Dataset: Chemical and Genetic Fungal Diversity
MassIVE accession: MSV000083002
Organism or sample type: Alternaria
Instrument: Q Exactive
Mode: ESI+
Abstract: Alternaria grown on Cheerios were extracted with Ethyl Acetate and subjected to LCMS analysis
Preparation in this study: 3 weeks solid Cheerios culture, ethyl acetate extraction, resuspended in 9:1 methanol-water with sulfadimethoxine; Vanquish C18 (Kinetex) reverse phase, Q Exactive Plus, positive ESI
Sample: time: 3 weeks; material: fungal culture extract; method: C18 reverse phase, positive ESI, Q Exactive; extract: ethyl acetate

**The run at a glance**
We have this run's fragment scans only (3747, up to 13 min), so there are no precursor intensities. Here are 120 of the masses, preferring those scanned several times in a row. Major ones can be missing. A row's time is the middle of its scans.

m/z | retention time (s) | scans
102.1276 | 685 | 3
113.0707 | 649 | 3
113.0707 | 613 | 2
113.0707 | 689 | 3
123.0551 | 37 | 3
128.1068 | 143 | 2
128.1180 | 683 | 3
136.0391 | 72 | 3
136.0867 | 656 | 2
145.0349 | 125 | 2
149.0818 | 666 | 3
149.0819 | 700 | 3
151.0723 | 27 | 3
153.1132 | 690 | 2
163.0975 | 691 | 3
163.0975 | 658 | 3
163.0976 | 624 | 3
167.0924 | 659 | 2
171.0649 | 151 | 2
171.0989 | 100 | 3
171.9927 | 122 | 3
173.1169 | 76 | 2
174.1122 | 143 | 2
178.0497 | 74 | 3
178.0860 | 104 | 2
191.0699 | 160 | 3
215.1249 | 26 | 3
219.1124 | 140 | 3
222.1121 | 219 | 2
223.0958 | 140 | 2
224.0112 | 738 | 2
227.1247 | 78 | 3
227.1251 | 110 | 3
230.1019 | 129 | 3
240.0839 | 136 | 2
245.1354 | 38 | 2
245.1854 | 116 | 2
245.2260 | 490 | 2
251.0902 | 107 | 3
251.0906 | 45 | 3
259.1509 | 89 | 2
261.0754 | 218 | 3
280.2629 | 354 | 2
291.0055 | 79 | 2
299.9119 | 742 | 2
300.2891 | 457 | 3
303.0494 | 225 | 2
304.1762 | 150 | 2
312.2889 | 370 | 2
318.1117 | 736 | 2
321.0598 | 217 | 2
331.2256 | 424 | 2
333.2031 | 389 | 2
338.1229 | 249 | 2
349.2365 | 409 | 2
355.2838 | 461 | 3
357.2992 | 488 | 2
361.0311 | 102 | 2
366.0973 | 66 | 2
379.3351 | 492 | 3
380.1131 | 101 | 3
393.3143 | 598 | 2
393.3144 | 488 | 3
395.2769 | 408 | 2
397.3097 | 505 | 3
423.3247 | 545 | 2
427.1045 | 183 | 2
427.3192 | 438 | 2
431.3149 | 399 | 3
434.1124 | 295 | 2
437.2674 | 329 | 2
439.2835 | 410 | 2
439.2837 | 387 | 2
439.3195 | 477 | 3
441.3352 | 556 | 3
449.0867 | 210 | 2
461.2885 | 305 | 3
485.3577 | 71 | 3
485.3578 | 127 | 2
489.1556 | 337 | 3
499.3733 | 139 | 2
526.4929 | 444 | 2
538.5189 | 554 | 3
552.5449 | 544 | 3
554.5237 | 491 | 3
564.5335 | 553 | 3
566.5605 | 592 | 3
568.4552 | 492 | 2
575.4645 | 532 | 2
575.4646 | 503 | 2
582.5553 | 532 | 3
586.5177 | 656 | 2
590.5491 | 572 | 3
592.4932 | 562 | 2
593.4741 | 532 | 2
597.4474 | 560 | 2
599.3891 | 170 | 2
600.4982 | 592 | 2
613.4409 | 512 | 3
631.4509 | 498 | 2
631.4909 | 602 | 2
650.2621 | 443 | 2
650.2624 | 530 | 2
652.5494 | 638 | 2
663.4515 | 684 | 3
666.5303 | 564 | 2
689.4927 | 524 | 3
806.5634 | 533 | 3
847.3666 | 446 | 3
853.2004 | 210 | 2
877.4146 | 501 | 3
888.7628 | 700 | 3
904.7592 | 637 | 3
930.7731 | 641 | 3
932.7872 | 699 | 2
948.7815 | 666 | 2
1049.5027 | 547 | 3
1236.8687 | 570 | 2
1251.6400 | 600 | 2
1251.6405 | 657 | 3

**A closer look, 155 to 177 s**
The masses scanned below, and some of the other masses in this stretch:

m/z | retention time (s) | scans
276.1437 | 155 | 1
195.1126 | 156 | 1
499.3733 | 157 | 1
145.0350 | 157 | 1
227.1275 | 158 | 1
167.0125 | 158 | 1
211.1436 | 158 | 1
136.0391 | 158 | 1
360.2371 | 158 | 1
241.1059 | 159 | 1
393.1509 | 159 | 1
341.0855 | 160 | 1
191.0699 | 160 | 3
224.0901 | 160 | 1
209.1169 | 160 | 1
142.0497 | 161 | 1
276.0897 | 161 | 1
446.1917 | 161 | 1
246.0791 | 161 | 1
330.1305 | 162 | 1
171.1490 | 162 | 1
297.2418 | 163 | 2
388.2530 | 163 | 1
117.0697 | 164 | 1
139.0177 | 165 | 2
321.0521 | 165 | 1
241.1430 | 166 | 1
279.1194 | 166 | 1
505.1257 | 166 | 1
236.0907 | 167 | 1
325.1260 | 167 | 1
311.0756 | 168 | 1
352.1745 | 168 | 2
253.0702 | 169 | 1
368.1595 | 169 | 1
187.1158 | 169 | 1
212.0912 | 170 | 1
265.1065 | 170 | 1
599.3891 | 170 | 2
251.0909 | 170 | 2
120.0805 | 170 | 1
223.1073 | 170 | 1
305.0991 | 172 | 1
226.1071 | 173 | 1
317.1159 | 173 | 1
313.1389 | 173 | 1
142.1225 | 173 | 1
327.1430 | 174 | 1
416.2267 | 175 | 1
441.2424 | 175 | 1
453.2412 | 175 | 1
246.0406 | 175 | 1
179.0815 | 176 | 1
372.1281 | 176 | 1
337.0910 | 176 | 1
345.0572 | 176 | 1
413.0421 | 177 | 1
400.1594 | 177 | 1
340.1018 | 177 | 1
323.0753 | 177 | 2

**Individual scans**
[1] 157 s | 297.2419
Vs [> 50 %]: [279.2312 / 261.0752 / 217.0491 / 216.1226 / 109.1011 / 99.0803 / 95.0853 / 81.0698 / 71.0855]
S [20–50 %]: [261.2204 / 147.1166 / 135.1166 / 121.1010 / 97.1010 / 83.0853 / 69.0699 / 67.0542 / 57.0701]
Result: Composition C18H33O3+; not identified further. Confidence 0.99.
Fragment ions: 57.0701 C4H9+ | 67.0542 C5H7+ | 69.0699 C5H9+ | 71.0855 C5H11+ | 81.0698 C6H9+ | 83.0853 C6H11+ | 95.0853 C7H11+ | 97.1010 C7H13+ | 99.0803 C6H11O+ | 109.1011 C8H13+ | 135.1166 C10H15+ | 147.1166 C11H15+ | 261.2204 C18H29O+ (loss of 2 H2O) | 279.2312 C18H31O2+ (loss of H2O)

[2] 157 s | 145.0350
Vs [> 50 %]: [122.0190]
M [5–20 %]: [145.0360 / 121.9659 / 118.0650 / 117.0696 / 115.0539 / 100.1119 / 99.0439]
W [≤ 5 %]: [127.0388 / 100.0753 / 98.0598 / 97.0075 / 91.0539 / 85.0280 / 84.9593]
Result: By mass alone: 99.0439 C5H7O2+. Formula: undetermined. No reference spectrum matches.

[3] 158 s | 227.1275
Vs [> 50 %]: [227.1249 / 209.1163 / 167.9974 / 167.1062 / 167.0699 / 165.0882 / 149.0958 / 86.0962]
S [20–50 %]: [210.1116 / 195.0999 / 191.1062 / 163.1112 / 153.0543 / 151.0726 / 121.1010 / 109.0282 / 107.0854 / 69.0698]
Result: Precursor loses H2O to 209.1163, 2 H2O to 191.1062, C2H4O2 to 167.1062, CH2O2 + H2O to 163.1112. By mass alone: 163.1112 C11H15O+, 153.0543 C8H9O3+, 149.0958 C10H13O+, 109.0282 C6H5O2+, 107.0854 C8H11+, 86.0962 C5H12N+, 69.0698 C5H9+. Formula: undetermined. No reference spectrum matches.

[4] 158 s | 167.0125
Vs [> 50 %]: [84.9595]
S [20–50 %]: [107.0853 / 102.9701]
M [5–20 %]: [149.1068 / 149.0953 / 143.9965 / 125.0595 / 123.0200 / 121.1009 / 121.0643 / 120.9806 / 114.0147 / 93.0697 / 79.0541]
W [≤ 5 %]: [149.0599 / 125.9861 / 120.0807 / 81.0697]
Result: Likely calcium adduct ion: CaC5H7N2O2+. A better scan would help confirm this. Confidence 0.87.

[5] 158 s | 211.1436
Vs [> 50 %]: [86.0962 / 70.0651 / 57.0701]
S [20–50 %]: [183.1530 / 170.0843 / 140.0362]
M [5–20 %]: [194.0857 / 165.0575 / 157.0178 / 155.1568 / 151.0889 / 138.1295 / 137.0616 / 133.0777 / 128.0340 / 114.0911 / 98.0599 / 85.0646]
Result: By mass alone: 114.0911 C6H12NO+, 98.0599 C5H8NO+, 86.0962 C5H12N+, 85.0646 C5H9O+, 70.0651 C4H8N+, 57.0701 C4H9+. Tentative formulas, best first: C11H19N2O2+, score 0.23. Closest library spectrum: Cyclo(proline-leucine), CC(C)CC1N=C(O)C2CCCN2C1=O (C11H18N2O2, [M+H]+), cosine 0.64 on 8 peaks; too weak to name it.

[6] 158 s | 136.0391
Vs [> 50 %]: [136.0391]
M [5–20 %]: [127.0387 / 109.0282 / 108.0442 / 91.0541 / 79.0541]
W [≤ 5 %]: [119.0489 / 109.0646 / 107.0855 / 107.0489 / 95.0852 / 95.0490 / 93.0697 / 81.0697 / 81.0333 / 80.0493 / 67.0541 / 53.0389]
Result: Composition C7H6NO2+; not identified further.

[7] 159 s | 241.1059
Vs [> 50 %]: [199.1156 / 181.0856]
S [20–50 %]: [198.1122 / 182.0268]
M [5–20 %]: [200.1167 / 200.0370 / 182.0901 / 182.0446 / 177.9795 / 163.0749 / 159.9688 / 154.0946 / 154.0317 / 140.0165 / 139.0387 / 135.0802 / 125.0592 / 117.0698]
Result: C12H17O5+; most likely C12H16O5 as [M+H]+. No structure assigned. Much of the strong signal is not assigned to this ion.

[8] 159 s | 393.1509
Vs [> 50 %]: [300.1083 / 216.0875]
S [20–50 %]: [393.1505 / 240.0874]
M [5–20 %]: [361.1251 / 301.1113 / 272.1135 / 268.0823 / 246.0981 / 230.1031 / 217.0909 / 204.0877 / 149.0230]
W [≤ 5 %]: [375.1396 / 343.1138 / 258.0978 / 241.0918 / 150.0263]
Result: [M+H]+ of C16H20N6O6; best candidate, uncertain: COC(=O)NC(C(=O)OC)C(O)Cc1c(C)nc2n(C)c3nc[nH]c3c(=O)n12. Confidence 0.67.
Candidates for C16H20N6O6 [M+H]+, with the chance of each: COC(=O)NC(C(=O)OC)C(O)Cc1c(C)nc2n(C)c3nc[nH]c3c(=O)n12 (67%) | COC(=O)NC(CC(O)c1c(C)nc2n(C)c3nc[nH]c3c(=O)n12)C(=O)OC (in silico) (3%) | something else (30%)
Fragment ions: 149.0230 C8H5O3+ | 204.0877 C9H10N5O+ | 216.0875 C10H10N5O+ | 230.1031 C11H12N5O+ | 240.0874 C12H10N5O+ | 246.0981 C11H12N5O2+ | 258.0978 C12H12N5O2+ | 268.0823 C13H10N5O2+ | 272.1135 C13H14N5O2+ | 300.1083 C14H14N5O3+ (loss of C2H7NO3) | 361.1251 C15H17N6O5+ (loss of CH4O) | 393.1505 precursor

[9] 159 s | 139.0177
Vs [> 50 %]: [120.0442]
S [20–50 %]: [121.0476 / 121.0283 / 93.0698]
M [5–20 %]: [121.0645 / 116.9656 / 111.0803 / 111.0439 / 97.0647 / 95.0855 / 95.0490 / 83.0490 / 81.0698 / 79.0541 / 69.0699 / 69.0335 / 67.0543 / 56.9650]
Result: Formula: undetermined. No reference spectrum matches.

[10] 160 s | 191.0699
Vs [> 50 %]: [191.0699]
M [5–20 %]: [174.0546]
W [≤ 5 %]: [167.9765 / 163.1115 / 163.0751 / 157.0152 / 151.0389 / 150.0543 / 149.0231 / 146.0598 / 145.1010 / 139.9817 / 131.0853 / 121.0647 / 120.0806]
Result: Best ion formula, uncertain: C11H11O3+. A better scan would help confirm this.

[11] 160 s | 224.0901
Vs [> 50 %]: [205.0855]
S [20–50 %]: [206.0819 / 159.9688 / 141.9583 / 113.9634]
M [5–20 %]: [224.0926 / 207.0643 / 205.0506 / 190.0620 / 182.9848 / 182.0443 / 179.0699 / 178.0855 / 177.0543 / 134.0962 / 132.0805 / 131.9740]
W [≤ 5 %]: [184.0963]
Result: C11H14NO4+; most likely C11H13NO4 as [M+H]+. No structure assigned. Much of the strong signal is not assigned to this ion.

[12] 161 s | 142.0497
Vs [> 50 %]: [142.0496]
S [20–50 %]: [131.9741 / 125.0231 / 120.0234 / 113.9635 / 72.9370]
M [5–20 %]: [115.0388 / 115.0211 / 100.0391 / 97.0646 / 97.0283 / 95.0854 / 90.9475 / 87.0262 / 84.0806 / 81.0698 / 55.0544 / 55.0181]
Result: Composition C6H8NO3+; not identified further. A better scan would help confirm this.

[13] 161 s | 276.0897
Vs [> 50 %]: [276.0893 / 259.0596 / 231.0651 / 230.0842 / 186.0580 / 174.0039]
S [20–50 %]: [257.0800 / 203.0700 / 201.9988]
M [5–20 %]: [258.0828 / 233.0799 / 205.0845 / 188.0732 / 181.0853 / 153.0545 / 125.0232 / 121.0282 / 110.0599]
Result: Likely calcium adduct ion: CaC13H18NO3+. Confidence 0.56.

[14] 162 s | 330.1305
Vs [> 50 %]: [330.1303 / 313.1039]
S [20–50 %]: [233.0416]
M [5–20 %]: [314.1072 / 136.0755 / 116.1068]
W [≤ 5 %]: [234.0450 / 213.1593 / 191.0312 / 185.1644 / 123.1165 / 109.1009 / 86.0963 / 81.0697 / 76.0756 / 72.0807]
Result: Precursor loses NH3 to 313.1039. By mass alone: 136.0755 C8H10NO+, 123.1165 C9H15+, 116.1068 C6H14NO+, 86.0963 C5H12N+. Tentative formulas, best first: C11H25NO8P+, score 0.46; C16H21NNaO5+, score 0.31; C16H19F3NO3+, score 0.09. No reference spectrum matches.

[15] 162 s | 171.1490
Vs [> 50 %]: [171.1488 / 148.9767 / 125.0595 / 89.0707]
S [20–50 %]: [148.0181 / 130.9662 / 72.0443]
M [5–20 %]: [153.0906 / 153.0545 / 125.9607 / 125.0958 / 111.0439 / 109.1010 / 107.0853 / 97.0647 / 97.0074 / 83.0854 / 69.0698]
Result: Best ion formula, uncertain: C9H19N2O+. Much of the strong signal is not assigned to this ion.

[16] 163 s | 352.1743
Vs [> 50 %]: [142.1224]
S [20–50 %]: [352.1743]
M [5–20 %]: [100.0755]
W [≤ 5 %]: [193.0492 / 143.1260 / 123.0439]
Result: Best ion formula, uncertain: C18H26NO6+. Confidence 0.84.
Fragment ions: 100.0755 C5H10NO+ | 142.1224 C8H16NO+ | 352.1743 precursor

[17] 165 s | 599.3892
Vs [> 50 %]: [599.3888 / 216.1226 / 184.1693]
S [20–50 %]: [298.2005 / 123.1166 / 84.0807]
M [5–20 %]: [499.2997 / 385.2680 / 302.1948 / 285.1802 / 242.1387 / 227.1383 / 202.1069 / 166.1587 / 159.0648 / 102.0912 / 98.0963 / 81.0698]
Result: Best ion formula, uncertain: C31H55N2O9+. Confidence 0.67.
Fragment ions: 81.0698 C6H9+ | 84.0807 C5H10N+ | 98.0963 C6H12N+ | 102.0912 C5H12NO+ | 123.1166 C9H15+ | 159.0648 C7H11O4+ | 166.1587 C11H20N+ | 184.1693 C11H22NO+ | 202.1069 C9H16NO4+ | 216.1226 C10H18NO4+ | 227.1383 C11H19N2O3+ | 242.1387 C12H20NO4+ | 285.1802 C14H25N2O4+ | 298.2005 C16H28NO4+ | 302.1948 C15H28NO5+ | 385.2680 C20H37N2O5+ | 499.2997 C25H43N2O8+ | 599.3888 precursor

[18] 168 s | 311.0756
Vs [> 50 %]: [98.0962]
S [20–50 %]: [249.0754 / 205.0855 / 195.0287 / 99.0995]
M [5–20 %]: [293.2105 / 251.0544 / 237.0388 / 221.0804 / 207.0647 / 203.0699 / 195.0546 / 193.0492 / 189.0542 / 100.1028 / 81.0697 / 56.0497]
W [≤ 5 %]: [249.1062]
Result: Composition C14H15O8+; not identified further. A better scan would help confirm this. Much of the strong signal is not assigned to this ion.

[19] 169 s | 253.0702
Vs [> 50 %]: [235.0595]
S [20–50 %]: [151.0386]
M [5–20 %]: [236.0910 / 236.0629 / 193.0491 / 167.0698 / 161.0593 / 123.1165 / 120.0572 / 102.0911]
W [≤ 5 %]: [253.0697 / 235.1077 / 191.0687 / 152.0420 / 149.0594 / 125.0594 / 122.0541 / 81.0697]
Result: C12H13O6+; most likely C12H12O6 as [M+H]+. No structure assigned. Confidence 0.98.
Candidates for C12H12O6 [M+H]+, with the chance of each: Cc1cc(O)cc2c1C(=O)CC(O)(CC(=O)O)O2 (in silico) (10%) | 5-(2,4-dihydroxy-6-methylphenyl)-3,5-dioxopentanoic acid, Cc1cc(O)cc(O)c1C(=O)CC(=O)CC(=O)O (6%) | CC1(O)CC(=O)c2c(CC(=O)O)cc(O)cc2O1 (in silico) (6%) | something else (78%)
Fragment ions: 151.0386 C8H7O3+ | 161.0593 C10H9O2+ (loss of C2H4O4) | 167.0698 C9H11O3+ (loss of C3H2O3) | 193.0491 C10H9O4+ (loss of C2H4O2) | 235.0595 C12H11O5+ (loss of H2O) | 253.0697 precursor

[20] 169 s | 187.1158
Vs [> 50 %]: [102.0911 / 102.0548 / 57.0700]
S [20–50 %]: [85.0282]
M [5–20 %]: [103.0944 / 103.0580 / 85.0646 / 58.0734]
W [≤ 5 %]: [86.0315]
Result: C9H16NO3+; most likely C9H15NO3 as [M+H]+. No structure assigned. The selected precursor is its M+1 isotope peak. Confidence 0.76.

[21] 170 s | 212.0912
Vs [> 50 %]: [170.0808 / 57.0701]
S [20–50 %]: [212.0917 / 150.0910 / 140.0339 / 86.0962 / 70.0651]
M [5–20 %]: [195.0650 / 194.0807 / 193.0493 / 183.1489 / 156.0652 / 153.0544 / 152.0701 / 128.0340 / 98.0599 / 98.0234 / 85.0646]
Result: Composition C10H14NO4+; not identified further. Confidence 0.99.
Fragment ions: 57.0701 C4H9+ | 70.0651 C4H8N+ | 85.0646 C5H9O+ | 98.0234 C4H4NO2+ | 98.0599 C5H8NO+ | 128.0340 C5H6NO3+ (loss of C5H8O) | 140.0339 C6H6NO3+ (loss of C4H8O) | 150.0910 C9H12NO+ (loss of CH2O3) | 152.0701 C8H10NO2+ (loss of C2H4O2) | 153.0544 C8H9O3+ (loss of C2H5NO) | 156.0652 C7H10NO3+ (loss of C3H4O) | 170.0808 C8H12NO3+ (loss of C2H2O) | 194.0807 C10H12NO3+ (loss of H2O) | 195.0650 C10H11O4+ (loss of NH3) | 212.0917 precursor

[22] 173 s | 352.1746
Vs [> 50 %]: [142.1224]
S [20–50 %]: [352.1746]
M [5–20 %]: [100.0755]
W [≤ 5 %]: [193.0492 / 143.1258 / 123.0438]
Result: Best ion formula, uncertain: C18H26NO6+. Confidence 0.84.
Fragment ions: 100.0755 C5H10NO+ | 142.1224 C8H16NO+ | 352.1746 precursor

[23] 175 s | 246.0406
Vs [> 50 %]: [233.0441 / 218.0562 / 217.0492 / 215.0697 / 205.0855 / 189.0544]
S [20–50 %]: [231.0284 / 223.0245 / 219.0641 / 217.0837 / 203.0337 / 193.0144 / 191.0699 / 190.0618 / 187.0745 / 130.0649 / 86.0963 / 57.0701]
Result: By mass alone: 130.0649 C9H8N+. Formula: undetermined. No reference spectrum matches.

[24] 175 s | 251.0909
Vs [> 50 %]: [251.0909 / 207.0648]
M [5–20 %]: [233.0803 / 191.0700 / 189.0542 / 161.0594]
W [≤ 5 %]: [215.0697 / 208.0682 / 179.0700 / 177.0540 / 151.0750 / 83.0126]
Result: C13H15O5+; most likely C13H14O5 as [M+H]+. No structure assigned. Confidence 0.99.
Fragment ions: 83.0126 C4H3O2+ | 151.0750 C9H11O2+ | 161.0594 C10H9O2+ (loss of C3H6O3) | 179.0700 C10H11O3+ (loss of C3H4O2) | 189.0542 C11H9O3+ (loss of C2H6O2) | 191.0700 C11H11O3+ (loss of C2H4O2) | 207.0648 C11H11O4+ (loss of C2H4O) | 233.0803 C13H13O4+ (loss of H2O) | 251.0909 precursor

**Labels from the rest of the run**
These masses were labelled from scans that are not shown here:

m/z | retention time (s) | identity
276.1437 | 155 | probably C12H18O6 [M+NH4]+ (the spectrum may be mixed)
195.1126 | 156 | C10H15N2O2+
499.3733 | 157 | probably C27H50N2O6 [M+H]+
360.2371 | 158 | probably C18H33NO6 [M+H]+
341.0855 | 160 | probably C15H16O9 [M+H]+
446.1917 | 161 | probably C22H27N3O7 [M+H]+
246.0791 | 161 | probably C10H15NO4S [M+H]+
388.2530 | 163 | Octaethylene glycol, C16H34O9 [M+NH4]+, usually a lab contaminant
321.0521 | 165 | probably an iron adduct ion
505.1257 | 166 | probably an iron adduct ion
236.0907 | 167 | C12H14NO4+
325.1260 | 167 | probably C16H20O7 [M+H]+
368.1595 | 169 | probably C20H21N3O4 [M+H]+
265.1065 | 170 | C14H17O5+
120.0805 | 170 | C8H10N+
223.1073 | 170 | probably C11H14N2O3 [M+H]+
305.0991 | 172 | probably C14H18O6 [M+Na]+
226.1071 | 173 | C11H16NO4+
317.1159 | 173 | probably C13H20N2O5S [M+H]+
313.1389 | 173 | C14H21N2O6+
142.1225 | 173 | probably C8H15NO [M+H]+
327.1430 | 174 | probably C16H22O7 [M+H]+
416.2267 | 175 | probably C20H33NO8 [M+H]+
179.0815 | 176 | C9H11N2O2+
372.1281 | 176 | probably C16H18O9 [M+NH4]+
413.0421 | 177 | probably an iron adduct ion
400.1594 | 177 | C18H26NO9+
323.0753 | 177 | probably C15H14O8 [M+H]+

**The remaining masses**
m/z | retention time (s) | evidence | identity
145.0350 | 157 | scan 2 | not assigned
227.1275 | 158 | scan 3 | not assigned
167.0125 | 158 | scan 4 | probably a calcium adduct ion
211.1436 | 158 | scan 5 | not assigned
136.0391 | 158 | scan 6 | probably C7H6NO2+
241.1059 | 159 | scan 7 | probably C12H16O5 [M+H]+ (the spectrum may be mixed)
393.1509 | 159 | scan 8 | tentatively COC(=O)NC(C(=O)OC)C(O)Cc1c(C)nc2n(C)c3nc[nH]c3c(=O)n12, C16H20N6O6 [M+H]+
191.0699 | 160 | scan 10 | tentatively C11H11O3+
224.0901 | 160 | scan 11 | probably C11H13NO4 [M+H]+ (the spectrum may be mixed)
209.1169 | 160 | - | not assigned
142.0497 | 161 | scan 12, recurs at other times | probably C6H8NO3+ (perhaps background, or a peak's tail)
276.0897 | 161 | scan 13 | probably a calcium adduct ion
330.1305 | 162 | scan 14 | not assigned
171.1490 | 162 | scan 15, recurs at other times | tentatively C9H19N2O+ (the spectrum may be mixed) (perhaps background, or a peak's tail)
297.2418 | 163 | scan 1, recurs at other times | C18H33O3+ (perhaps background, or a peak's tail)
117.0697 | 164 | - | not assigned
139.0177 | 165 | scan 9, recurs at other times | not assigned (perhaps background, or a peak's tail)
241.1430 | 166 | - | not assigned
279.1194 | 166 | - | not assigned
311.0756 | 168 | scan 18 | probably C14H15O8+ (the spectrum may be mixed)
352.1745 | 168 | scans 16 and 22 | tentatively C18H26NO6+
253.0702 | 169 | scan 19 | probably C12H12O6 [M+H]+
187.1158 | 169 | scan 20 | perhaps an isotope peak of C9H16NO3+
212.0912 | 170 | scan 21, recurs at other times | C10H14NO4+ (perhaps background, or a peak's tail)
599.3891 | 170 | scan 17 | tentatively C31H55N2O9+
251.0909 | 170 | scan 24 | probably C13H14O5 [M+H]+
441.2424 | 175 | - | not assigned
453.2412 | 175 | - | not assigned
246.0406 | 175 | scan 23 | not assigned
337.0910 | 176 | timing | probably [M+H-H2O]+ of the molecule that gives 372.1281 (C16H18O9)
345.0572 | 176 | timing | probably [M+Na]+ of the molecule that gives 323.0753 (C15H14O8)
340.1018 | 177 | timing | probably [M+NH4]+ of the molecule that gives 323.0753 (C15H14O8)

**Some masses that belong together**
- At 176 s, 2 masses probably come from one molecule, C16H18O9: 372.1281 [M+NH4]+ and 337.0910 [M+H-H2O]+.
- At 177 s, 3 masses probably come from one molecule, C15H14O8: 323.0753 [M+H]+, 345.0572 [M+Na]+ and 340.1018 [M+NH4]+.